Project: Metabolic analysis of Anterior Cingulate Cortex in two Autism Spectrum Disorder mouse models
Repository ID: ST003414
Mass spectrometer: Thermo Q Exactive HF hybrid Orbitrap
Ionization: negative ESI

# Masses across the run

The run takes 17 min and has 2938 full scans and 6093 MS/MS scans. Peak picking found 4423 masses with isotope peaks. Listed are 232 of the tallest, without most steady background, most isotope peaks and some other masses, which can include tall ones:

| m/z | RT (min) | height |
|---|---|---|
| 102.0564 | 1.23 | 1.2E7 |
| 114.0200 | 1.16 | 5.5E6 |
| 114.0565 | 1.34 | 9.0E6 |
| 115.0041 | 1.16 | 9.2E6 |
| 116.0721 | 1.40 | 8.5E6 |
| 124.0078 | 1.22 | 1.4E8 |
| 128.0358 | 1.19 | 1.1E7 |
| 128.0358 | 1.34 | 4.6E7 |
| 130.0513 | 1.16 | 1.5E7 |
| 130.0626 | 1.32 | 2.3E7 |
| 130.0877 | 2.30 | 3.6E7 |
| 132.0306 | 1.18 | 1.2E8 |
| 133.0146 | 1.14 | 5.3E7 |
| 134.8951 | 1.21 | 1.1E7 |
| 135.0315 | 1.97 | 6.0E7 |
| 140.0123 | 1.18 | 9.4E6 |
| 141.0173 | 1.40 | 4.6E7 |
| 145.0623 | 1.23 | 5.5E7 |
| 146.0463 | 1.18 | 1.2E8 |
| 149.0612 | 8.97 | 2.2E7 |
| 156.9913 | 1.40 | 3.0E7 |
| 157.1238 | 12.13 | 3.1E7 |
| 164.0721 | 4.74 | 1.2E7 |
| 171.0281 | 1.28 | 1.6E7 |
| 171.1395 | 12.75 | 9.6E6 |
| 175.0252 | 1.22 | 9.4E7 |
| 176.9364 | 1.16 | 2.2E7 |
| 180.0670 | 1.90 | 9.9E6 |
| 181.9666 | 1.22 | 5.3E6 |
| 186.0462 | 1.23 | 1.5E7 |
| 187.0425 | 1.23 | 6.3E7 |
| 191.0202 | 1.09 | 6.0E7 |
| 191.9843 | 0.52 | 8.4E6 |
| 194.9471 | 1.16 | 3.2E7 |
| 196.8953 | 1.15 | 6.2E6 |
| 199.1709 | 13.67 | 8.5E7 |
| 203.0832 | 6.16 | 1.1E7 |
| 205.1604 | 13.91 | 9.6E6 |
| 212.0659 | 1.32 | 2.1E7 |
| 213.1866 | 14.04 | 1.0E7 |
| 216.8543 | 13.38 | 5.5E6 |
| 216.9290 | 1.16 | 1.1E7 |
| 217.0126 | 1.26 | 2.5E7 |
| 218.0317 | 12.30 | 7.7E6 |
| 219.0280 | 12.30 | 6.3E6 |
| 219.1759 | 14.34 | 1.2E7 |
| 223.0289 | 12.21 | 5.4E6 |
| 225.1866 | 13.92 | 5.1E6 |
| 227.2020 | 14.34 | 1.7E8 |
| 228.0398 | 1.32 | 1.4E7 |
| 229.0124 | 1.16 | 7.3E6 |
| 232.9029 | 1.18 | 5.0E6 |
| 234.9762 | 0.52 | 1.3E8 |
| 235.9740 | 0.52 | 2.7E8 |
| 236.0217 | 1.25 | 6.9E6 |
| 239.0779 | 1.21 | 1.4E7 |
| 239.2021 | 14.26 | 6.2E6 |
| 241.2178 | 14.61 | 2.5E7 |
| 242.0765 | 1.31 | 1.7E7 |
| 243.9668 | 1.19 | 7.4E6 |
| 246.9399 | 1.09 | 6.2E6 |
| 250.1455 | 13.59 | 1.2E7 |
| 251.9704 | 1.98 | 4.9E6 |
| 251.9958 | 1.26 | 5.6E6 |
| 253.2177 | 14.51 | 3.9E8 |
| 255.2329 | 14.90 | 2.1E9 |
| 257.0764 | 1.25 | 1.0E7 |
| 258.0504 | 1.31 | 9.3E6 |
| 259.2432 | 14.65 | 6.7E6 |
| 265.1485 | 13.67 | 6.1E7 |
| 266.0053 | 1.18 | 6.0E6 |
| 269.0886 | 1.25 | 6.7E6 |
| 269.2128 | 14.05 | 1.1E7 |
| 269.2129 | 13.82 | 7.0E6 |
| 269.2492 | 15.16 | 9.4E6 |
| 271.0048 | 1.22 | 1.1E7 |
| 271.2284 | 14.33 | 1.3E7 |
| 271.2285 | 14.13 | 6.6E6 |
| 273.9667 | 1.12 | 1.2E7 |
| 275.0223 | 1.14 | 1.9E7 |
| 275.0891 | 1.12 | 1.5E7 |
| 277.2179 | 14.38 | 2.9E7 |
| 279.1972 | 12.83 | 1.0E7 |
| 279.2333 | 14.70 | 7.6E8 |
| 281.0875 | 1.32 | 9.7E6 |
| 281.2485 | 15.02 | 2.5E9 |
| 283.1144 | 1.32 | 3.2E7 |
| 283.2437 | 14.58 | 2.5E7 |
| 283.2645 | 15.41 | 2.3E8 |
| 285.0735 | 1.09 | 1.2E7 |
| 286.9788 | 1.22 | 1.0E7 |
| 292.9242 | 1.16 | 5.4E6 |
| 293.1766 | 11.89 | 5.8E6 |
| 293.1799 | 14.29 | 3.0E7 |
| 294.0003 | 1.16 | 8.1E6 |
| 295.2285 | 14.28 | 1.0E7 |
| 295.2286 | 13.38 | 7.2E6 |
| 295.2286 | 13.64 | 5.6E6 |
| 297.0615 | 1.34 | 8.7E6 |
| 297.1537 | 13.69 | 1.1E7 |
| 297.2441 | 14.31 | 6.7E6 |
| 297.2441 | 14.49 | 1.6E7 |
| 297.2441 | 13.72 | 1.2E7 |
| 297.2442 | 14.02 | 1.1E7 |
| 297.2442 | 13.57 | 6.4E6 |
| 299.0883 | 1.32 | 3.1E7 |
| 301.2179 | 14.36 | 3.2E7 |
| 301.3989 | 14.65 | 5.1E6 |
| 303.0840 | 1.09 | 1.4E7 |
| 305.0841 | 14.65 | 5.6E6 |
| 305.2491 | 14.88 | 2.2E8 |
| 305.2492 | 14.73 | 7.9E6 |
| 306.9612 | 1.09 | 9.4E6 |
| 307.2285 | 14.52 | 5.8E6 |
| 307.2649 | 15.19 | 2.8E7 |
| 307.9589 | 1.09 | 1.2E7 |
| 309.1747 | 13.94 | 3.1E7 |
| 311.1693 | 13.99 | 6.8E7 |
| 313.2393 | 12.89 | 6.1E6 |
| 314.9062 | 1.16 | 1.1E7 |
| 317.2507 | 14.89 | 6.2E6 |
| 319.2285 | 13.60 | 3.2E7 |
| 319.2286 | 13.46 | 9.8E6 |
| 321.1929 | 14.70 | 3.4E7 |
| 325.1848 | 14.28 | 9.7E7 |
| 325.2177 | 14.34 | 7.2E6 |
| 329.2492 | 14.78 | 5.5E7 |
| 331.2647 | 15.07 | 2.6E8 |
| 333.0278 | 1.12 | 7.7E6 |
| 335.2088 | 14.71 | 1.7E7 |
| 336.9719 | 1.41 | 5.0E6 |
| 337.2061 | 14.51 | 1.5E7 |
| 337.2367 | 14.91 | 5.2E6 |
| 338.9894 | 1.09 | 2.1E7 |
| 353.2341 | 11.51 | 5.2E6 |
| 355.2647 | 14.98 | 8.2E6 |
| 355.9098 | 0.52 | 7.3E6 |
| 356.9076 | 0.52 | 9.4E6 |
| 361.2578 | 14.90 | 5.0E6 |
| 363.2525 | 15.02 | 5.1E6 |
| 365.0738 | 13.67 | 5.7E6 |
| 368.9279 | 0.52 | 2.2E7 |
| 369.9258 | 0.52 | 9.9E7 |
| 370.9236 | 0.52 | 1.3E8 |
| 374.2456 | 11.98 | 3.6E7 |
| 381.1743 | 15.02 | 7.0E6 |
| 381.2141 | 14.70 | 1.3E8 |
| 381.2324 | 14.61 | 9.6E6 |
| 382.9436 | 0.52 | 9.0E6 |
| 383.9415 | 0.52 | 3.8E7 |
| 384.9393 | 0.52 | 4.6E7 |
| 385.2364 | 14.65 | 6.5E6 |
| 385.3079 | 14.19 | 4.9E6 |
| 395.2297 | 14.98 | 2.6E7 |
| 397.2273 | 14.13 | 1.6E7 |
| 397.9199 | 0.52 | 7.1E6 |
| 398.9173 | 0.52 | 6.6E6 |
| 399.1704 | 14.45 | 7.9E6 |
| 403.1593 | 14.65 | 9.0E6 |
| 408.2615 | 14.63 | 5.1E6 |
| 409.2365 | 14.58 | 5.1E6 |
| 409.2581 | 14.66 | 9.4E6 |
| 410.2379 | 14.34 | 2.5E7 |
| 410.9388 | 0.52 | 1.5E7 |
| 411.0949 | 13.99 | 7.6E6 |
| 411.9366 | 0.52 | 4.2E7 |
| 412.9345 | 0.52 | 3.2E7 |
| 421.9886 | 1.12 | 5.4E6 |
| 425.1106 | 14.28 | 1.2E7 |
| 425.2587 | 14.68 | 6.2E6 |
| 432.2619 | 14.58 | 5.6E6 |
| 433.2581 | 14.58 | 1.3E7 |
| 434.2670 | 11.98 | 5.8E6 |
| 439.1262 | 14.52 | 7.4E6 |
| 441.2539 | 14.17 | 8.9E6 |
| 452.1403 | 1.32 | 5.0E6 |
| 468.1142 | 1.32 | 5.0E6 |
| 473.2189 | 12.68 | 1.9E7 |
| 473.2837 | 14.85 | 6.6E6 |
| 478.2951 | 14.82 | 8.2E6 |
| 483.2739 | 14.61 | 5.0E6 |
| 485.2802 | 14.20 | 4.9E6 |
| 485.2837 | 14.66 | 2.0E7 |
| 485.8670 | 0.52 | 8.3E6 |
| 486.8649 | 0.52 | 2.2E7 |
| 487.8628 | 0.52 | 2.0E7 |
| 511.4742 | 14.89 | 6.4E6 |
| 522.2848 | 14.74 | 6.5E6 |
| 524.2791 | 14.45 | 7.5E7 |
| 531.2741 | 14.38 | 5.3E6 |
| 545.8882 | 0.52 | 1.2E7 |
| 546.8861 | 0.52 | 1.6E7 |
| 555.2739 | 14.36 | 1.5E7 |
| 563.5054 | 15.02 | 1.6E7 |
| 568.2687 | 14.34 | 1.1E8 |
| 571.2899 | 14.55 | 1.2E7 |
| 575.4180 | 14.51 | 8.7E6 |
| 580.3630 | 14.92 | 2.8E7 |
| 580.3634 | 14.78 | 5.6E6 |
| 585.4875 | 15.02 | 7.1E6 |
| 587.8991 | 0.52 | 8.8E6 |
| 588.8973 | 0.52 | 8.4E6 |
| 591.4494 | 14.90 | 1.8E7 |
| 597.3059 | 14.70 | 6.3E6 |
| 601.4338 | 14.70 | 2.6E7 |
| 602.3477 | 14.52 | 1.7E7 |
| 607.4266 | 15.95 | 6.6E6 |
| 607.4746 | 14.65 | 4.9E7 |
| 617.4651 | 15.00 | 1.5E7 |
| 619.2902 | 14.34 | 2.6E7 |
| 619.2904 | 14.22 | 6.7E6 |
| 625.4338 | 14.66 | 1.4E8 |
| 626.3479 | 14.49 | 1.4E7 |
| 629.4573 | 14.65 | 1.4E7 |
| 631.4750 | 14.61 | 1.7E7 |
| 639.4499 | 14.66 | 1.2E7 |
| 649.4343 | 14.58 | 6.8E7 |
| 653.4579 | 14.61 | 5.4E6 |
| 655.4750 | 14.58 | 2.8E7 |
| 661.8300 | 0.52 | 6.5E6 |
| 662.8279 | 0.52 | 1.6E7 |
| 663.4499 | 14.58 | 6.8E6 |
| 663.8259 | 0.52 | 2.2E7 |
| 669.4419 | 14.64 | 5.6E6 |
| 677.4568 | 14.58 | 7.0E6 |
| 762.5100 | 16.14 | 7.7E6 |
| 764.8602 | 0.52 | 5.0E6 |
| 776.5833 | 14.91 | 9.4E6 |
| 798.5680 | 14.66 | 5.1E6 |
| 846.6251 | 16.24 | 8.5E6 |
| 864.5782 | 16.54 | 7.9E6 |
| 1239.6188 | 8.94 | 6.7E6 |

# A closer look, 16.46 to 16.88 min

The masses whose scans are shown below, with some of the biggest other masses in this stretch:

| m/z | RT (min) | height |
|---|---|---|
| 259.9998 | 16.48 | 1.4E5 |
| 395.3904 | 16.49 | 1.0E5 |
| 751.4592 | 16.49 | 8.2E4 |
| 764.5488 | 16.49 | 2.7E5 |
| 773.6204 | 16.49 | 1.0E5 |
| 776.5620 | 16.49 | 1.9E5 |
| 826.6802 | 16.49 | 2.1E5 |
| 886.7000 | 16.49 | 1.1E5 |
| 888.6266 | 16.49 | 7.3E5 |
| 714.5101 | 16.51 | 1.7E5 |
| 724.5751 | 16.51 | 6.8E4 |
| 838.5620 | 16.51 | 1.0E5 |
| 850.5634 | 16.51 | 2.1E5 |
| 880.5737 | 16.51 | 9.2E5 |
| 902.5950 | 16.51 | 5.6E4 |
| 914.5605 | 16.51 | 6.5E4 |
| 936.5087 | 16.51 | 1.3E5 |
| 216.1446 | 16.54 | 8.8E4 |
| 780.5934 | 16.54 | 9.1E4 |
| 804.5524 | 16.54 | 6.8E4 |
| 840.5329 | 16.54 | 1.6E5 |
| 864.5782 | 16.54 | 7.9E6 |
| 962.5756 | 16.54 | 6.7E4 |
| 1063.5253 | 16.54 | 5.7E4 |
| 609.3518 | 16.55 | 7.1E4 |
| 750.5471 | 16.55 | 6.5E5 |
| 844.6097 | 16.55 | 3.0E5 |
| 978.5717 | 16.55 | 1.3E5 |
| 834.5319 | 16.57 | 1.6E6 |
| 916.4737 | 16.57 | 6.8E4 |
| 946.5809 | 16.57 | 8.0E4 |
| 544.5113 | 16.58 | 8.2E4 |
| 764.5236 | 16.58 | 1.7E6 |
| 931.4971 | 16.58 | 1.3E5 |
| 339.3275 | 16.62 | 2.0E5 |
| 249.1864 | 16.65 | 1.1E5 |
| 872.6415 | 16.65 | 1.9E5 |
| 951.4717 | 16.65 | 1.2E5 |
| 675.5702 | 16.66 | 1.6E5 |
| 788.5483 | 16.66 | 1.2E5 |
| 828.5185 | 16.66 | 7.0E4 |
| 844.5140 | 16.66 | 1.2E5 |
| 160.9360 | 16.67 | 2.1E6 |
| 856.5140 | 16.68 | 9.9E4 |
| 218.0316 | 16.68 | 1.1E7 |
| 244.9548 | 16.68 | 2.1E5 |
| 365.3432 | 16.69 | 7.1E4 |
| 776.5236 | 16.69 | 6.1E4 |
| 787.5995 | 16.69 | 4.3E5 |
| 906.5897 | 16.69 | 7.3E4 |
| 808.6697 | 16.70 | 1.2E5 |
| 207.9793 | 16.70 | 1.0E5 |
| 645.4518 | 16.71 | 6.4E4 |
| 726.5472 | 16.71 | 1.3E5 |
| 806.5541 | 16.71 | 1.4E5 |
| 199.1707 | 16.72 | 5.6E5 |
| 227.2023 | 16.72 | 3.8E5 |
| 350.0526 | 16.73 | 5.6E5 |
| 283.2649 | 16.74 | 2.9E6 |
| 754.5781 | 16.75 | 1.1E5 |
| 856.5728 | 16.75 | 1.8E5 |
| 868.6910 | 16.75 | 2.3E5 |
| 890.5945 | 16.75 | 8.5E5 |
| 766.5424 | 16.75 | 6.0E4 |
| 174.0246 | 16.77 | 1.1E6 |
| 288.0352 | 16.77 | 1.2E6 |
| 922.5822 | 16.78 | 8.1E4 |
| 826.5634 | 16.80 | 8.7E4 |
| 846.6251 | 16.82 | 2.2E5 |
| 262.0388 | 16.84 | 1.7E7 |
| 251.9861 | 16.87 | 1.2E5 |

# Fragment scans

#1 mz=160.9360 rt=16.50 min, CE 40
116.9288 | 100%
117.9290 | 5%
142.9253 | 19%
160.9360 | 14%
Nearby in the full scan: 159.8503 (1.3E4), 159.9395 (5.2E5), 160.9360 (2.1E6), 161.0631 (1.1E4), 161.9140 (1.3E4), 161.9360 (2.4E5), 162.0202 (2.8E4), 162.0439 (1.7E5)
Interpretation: Likely inorganic or metal-containing ion.

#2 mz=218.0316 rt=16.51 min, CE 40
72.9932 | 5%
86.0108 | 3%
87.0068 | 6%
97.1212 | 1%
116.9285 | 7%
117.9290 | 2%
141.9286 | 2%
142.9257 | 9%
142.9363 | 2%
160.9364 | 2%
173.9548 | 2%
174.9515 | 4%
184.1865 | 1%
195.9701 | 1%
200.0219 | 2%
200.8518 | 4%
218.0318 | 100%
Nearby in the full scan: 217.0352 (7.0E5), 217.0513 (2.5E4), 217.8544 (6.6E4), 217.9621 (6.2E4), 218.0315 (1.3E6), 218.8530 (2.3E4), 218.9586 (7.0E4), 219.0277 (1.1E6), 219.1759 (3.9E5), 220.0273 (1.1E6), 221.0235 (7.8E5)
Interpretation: Likely inorganic or metal-containing ion. This scan alone may not settle the call.

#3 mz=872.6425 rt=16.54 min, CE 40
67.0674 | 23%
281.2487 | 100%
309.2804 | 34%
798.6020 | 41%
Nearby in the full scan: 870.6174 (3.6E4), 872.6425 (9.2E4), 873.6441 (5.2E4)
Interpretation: Likely formula C46H88NO8P ([M+CH3COO]-, ion C48H91NO10P-). Class: Glycerophospholipids.
Peak formulas, by exact mass: 798.6020 C45H85NO8P- | 309.2804 C20H37O2- | 281.2487 C18H33O2-

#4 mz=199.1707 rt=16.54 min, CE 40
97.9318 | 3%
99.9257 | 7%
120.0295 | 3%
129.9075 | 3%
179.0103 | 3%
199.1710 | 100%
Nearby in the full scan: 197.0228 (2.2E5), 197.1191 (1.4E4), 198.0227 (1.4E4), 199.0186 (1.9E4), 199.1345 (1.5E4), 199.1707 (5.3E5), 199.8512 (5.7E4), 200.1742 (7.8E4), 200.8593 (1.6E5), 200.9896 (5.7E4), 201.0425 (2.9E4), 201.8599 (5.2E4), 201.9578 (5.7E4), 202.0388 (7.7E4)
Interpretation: The ion is C12H23O2-.

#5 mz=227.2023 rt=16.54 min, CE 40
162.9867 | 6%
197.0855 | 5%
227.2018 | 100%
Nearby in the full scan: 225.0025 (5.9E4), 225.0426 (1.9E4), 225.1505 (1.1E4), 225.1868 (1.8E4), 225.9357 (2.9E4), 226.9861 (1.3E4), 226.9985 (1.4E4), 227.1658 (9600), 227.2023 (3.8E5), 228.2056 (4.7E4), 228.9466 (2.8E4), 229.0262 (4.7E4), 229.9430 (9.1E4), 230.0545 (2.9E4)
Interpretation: Best ion formula, uncertain: C14H27O2-. This scan alone may not settle the call.

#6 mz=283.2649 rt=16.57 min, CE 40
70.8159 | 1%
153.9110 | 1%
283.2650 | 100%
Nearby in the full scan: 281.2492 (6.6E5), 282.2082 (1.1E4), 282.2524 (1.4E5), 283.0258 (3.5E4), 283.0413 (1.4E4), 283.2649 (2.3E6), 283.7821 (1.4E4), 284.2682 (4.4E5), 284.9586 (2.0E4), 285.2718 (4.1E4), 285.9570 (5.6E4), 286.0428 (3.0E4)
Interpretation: Best ion formula, uncertain: C18H35O2-. This scan alone may not settle the call.

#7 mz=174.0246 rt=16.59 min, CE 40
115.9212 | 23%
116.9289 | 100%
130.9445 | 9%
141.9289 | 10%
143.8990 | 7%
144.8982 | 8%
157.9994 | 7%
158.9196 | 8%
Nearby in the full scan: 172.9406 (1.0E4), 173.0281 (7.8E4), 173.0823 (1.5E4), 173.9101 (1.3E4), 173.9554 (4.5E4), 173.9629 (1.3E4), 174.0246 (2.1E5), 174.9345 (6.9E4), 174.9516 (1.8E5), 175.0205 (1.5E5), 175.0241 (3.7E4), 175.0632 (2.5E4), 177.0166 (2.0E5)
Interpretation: Likely inorganic or metal-containing ion.

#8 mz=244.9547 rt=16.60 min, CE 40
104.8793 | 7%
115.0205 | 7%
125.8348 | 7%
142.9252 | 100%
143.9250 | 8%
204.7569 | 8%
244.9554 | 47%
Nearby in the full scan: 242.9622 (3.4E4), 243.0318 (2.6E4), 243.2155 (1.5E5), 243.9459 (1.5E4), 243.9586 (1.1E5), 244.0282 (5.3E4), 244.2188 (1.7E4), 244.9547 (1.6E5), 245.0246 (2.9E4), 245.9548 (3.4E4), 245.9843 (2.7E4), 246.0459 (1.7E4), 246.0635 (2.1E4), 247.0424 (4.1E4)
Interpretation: Likely inorganic or metal-containing ion.

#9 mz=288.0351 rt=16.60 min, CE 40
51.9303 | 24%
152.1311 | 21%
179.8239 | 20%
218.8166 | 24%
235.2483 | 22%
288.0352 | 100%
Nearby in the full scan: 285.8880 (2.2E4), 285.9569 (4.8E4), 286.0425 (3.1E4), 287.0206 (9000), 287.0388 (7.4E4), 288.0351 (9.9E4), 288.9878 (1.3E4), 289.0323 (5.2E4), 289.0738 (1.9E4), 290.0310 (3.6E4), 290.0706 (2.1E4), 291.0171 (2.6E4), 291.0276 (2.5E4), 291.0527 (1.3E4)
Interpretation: Likely inorganic or metal-containing ion.

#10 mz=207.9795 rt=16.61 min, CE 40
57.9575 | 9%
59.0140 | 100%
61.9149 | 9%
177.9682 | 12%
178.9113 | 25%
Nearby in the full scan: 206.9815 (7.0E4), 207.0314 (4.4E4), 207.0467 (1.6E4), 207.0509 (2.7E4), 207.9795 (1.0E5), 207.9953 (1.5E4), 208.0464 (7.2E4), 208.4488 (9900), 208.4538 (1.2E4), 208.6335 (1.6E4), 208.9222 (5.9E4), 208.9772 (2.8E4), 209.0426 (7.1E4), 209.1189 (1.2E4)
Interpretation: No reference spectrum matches. Formula: undetermined. The spectrum may be mixed.

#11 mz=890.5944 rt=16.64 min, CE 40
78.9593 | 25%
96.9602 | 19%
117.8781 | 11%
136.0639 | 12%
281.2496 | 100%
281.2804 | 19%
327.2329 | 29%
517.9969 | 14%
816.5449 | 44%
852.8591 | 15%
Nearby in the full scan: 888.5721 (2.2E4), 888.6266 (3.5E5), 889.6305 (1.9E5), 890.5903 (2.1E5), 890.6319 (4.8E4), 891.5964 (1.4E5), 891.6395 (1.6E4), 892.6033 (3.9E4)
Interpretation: Best ion formula, uncertain: C50H85NO10P-.
Peak formulas, by exact mass: 327.2329 C22H31O2- | 281.2496 C18H33O2- | 78.9593 O3P-

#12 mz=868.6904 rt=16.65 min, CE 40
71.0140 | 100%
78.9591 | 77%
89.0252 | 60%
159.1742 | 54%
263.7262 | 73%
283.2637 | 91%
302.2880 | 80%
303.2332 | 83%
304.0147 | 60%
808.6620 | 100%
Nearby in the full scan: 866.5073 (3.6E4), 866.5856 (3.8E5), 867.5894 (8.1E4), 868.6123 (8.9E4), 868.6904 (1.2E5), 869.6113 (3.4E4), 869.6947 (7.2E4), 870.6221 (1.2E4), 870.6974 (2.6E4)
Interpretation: Best ion formula, uncertain: C50H94NO10-.

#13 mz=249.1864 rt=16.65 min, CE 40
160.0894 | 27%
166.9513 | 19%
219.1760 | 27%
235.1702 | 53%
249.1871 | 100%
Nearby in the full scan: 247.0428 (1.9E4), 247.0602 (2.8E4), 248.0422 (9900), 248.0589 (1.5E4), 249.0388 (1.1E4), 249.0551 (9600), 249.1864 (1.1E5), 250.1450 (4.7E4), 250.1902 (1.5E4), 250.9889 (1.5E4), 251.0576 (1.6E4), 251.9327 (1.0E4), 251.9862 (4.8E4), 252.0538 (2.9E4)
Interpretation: Likely formula C16H26O2 ([M-H]-, ion C16H25O2-). Class: Benzene and substituted derivatives.
Ranked candidates for C16H26O2 [M-H]-: 2,6-ditert-butyl-4-(methoxymethyl)phenol, COCc1cc(C(C)(C)C)c(O)c(C(C)(C)C)c1: 0.28 | 4-(methoxymethyl)-2,6-bis(2-methylpropyl)phenol, COCc1cc(CC(C)C)c(O)c(CC(C)C)c1: 0.06 | Cc1cc(C(C)(C)CC(C)(C)C)cc(CO)c1O: 0.06 | 2,6-di(butan-2-yl)-4-(methoxymethyl)phenol, CCC(C)c1cc(COC)cc(C(C)CC)c1O: 0.04 | something else: 0.56
Peak formulas, by exact mass: 249.1871 C16H25O2- precursor | 235.1702 C15H23O2- | 219.1760 C15H23O- | 160.0894 C11H12O-•

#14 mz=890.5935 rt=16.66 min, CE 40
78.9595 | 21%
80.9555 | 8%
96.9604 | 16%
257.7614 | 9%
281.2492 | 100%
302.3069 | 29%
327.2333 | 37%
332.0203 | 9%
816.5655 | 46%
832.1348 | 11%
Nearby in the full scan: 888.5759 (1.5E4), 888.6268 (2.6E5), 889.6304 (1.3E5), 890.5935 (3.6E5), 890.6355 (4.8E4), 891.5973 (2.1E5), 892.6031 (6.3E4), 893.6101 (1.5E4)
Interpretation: Best ion formula, uncertain: C50H85NO10P-.
Peak formulas, by exact mass: 327.2333 C22H31O2- | 302.3069 C18H40NO2- | 281.2492 C18H33O2- | 78.9595 O3P-

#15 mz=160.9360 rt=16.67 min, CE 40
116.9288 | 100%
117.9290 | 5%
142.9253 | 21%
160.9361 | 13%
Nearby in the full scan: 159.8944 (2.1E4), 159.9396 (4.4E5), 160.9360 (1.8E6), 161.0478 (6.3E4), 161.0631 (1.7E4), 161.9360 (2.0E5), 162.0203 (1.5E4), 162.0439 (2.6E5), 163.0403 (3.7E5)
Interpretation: Likely inorganic or metal-containing ion.

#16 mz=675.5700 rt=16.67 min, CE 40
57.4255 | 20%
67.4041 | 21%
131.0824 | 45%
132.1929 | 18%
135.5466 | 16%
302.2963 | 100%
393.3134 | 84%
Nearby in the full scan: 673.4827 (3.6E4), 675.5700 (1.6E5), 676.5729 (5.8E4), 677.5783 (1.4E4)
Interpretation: Best ion formula, uncertain: C41H75N2O5-. This scan alone may not settle the call.

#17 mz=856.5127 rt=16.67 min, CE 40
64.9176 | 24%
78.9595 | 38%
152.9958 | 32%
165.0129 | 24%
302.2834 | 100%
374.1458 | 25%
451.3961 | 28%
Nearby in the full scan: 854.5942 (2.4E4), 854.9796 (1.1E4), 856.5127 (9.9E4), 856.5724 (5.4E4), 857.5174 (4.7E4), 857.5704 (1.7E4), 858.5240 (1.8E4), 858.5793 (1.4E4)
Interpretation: Likely the lipid PS 40:6 (C46H78NO10P, [M+Na-2H]-). Another ion of the same compound would help confirm this.
Peak formulas, by exact mass: 451.3961 C32H51O- | 302.2834 C19H37NNa- | 78.9595 O3P-

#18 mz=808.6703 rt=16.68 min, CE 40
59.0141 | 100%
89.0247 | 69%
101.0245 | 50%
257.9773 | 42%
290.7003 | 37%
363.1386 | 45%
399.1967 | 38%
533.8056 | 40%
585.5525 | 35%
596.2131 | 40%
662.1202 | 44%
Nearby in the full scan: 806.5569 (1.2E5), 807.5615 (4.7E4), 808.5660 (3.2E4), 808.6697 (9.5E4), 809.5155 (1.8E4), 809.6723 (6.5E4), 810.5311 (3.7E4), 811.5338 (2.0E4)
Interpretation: Best ion formula, uncertain: C48H90NO8-. This scan alone may not settle the call.

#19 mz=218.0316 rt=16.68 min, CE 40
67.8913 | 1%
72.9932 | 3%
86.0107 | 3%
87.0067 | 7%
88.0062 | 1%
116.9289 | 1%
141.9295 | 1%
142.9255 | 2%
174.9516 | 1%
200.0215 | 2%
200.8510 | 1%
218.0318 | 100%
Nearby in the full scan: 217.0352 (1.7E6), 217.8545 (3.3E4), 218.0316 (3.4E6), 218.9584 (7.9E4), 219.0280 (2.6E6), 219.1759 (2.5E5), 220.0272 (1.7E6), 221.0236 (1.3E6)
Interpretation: Likely inorganic or metal-containing ion. This scan alone may not settle the call.

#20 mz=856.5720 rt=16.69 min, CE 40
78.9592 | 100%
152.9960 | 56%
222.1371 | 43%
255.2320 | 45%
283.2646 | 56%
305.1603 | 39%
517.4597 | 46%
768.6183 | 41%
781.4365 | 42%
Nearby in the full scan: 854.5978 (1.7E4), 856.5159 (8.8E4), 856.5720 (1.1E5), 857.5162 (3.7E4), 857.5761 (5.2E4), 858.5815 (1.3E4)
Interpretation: Likely the lipid PC 36:4;O (C44H80NO9P, [M+CH3COO]-).

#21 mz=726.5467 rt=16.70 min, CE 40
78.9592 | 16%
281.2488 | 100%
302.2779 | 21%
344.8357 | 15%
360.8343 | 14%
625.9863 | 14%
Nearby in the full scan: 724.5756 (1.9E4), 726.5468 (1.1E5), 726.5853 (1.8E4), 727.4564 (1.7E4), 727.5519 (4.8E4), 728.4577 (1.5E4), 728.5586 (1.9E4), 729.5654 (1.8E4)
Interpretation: Likely formula C41H78NO7P ([M-H]-, ion C41H77NO7P-). This scan alone may not settle the call.
Peak formulas, by exact mass: 281.2488 C18H33O2- | 78.9592 O3P-

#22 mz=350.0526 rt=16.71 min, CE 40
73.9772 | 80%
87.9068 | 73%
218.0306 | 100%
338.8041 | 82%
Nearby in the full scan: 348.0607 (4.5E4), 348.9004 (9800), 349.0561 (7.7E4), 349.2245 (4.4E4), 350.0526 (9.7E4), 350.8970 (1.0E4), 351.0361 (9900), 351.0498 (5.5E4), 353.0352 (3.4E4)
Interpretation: Likely inorganic or metal-containing ion.

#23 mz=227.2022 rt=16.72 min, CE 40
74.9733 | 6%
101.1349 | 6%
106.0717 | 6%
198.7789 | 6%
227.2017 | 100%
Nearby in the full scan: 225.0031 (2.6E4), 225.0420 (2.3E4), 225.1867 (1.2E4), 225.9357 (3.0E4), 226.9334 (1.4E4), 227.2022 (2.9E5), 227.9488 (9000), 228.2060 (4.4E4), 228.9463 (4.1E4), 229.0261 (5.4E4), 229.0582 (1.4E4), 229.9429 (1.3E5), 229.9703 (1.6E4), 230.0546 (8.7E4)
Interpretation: The ion is C14H27O2-.

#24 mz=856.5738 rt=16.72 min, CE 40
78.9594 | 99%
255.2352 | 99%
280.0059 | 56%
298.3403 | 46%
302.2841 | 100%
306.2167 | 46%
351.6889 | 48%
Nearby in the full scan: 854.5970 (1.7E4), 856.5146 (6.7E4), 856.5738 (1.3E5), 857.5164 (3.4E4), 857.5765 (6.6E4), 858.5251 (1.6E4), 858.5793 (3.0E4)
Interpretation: Best ion formula, uncertain: C46H83NO11P-. This scan alone may not settle the call.

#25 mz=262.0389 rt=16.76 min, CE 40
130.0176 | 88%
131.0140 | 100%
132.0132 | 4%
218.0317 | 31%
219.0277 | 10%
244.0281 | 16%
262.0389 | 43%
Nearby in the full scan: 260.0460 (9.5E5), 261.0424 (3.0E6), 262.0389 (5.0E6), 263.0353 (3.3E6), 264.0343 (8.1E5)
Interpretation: Likely metal adduct ion.

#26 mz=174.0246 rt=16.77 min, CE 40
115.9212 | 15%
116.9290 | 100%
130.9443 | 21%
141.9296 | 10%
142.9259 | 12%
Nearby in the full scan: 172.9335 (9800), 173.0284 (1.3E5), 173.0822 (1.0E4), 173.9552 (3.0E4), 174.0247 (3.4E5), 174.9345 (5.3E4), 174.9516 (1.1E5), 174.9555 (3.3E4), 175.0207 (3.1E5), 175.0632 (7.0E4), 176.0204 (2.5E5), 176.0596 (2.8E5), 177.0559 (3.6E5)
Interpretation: Likely inorganic or metal-containing ion.

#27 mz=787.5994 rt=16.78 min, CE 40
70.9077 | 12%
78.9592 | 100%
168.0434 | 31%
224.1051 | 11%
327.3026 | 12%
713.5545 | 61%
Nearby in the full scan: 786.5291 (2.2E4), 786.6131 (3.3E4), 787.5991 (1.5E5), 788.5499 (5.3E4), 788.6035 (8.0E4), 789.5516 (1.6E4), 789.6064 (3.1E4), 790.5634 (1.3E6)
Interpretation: Lipid SM 36:2;O2 (C41H81N2O6P, [M+CH3COO]-); chains and positions are not fixed.
Peak formulas, by exact mass: 327.3026 C19H39N2O2- | 224.1051 C12H16O4-• | 168.0434 C4H11NO4P- | 78.9592 O3P-

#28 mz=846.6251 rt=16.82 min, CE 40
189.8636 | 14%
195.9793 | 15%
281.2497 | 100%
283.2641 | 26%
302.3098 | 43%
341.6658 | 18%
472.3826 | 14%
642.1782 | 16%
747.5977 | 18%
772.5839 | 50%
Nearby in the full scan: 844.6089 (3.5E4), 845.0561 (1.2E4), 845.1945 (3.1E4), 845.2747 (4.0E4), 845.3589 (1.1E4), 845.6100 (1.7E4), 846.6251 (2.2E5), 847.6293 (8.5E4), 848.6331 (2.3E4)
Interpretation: Fragments are those of a phosphatidylcholine. Mass fits PC 18:0_18:1, C44H86NO8P, as [M+CH3COO]-. Double-bond positions are not determined.
Peak formulas, by exact mass: 747.5977 C45H82NO5P-• | 283.2641 C18H35O2- | 281.2497 C18H33O2-

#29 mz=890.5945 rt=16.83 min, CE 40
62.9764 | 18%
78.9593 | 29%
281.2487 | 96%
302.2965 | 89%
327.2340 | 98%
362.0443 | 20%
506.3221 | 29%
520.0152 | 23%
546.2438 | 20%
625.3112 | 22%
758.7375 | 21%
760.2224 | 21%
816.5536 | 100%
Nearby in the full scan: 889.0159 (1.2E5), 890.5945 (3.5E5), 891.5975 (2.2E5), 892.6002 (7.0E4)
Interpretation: [M+CH3COO]- of PC 18:1_22:6, C48H82NO8P (rule-based lipid annotation).
Peak formulas, by exact mass: 362.0443 C16H13NO7P- | 327.2340 C22H31O2- | 281.2487 C18H33O2- | 78.9593 O3P-

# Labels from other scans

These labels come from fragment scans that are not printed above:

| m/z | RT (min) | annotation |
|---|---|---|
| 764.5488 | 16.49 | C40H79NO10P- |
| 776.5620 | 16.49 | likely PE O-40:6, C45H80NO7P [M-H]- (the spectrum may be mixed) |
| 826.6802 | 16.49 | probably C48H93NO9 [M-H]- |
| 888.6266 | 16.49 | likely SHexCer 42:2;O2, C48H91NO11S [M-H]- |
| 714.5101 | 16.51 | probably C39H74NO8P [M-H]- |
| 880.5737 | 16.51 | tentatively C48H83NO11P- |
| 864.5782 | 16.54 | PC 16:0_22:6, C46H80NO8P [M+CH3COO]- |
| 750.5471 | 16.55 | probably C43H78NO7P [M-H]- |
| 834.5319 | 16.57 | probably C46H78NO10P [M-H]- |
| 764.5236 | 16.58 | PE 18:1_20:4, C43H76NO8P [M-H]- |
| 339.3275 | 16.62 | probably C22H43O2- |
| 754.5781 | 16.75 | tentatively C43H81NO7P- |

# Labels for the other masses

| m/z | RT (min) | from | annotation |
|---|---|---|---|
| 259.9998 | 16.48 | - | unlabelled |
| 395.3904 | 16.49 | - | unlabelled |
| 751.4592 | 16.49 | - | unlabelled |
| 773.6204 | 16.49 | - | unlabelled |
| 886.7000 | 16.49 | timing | probably [M+CH3COO]- of the molecule that gives 826.6802 (C48H93NO9) |
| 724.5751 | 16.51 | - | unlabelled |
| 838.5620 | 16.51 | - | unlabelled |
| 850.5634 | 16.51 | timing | probably [M+HCOO]- of the molecule that gives 864.5782 (PC 16:0_22:6) |
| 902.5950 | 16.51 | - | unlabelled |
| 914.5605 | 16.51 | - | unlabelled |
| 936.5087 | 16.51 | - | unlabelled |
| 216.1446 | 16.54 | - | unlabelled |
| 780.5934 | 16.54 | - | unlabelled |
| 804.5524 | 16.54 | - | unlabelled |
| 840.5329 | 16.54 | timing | probably [M+Cl]- of the molecule that gives 864.5782 (PC 16:0_22:6) |
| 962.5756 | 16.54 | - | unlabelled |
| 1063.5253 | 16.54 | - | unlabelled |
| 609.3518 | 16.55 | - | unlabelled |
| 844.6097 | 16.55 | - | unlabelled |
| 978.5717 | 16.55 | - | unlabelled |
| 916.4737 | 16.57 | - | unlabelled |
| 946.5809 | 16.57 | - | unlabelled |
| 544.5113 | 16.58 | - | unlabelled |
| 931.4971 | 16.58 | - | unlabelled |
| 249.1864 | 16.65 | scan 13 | probably C16H26O2 [M-H]- |
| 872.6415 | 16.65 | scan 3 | probably C46H88NO8P [M+CH3COO]- |
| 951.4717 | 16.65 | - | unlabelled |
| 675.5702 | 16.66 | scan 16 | tentatively C41H75N2O5- |
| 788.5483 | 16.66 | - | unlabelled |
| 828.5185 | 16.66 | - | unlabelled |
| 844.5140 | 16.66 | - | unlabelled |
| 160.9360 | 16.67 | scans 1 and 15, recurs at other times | probably an inorganic or metal-containing ion (perhaps background, or a peak's tail) |
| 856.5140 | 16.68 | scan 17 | likely PS 40:6, C46H78NO10P [M+Na-2H]- |
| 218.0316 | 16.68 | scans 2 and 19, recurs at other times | probably an inorganic or metal-containing ion (perhaps background, or a peak's tail) |
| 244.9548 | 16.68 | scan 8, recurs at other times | probably an inorganic or metal-containing ion (perhaps background, or a peak's tail) |
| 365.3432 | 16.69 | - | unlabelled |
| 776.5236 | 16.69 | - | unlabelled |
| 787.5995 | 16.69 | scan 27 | SM 36:2;O2, C41H81N2O6P [M+CH3COO]- |
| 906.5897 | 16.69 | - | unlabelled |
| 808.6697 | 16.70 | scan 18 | tentatively C48H90NO8- |
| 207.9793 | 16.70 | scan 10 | unlabelled |
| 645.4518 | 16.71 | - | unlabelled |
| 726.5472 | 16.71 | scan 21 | probably C41H78NO7P [M-H]- |
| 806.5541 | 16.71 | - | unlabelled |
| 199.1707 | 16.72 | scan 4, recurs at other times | probably C12H23O2- (perhaps background, or a peak's tail) |
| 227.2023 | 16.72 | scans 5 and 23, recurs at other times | tentatively C14H27O2- (perhaps background, or a peak's tail) |
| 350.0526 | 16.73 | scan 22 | probably an inorganic or metal-containing ion |
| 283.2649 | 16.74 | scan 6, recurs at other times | tentatively C18H35O2- (perhaps background, or a peak's tail) |
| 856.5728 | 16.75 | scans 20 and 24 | likely PC 36:4;O, C44H80NO9P [M+CH3COO]- |
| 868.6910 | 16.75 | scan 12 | tentatively C50H94NO10- |
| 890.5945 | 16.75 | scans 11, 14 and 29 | PC 18:1_22:6, C48H82NO8P [M+CH3COO]- |
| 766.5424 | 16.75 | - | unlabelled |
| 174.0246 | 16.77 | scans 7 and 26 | probably an inorganic or metal-containing ion |
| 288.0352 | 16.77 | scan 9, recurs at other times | probably an inorganic or metal-containing ion (perhaps background, or a peak's tail) |
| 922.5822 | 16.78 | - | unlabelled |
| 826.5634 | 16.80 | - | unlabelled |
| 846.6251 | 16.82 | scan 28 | PC 18:0_18:1, C44H86NO8P [M+CH3COO]- |
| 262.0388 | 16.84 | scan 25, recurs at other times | probably a metal adduct ion (perhaps background, or a peak's tail) |
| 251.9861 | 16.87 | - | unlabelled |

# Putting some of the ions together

- At 16.49 min, 2 masses probably come from one molecule, C48H93NO9: 826.6802 [M-H]- and 886.7000 [M+CH3COO]-.
- At 16.54 min, 3 masses probably come from one molecule, PC 16:0_22:6 (C46H80NO8P): 864.5782 [M+CH3COO]-, 850.5634 [M+HCOO]- and 840.5329 [M+Cl]-.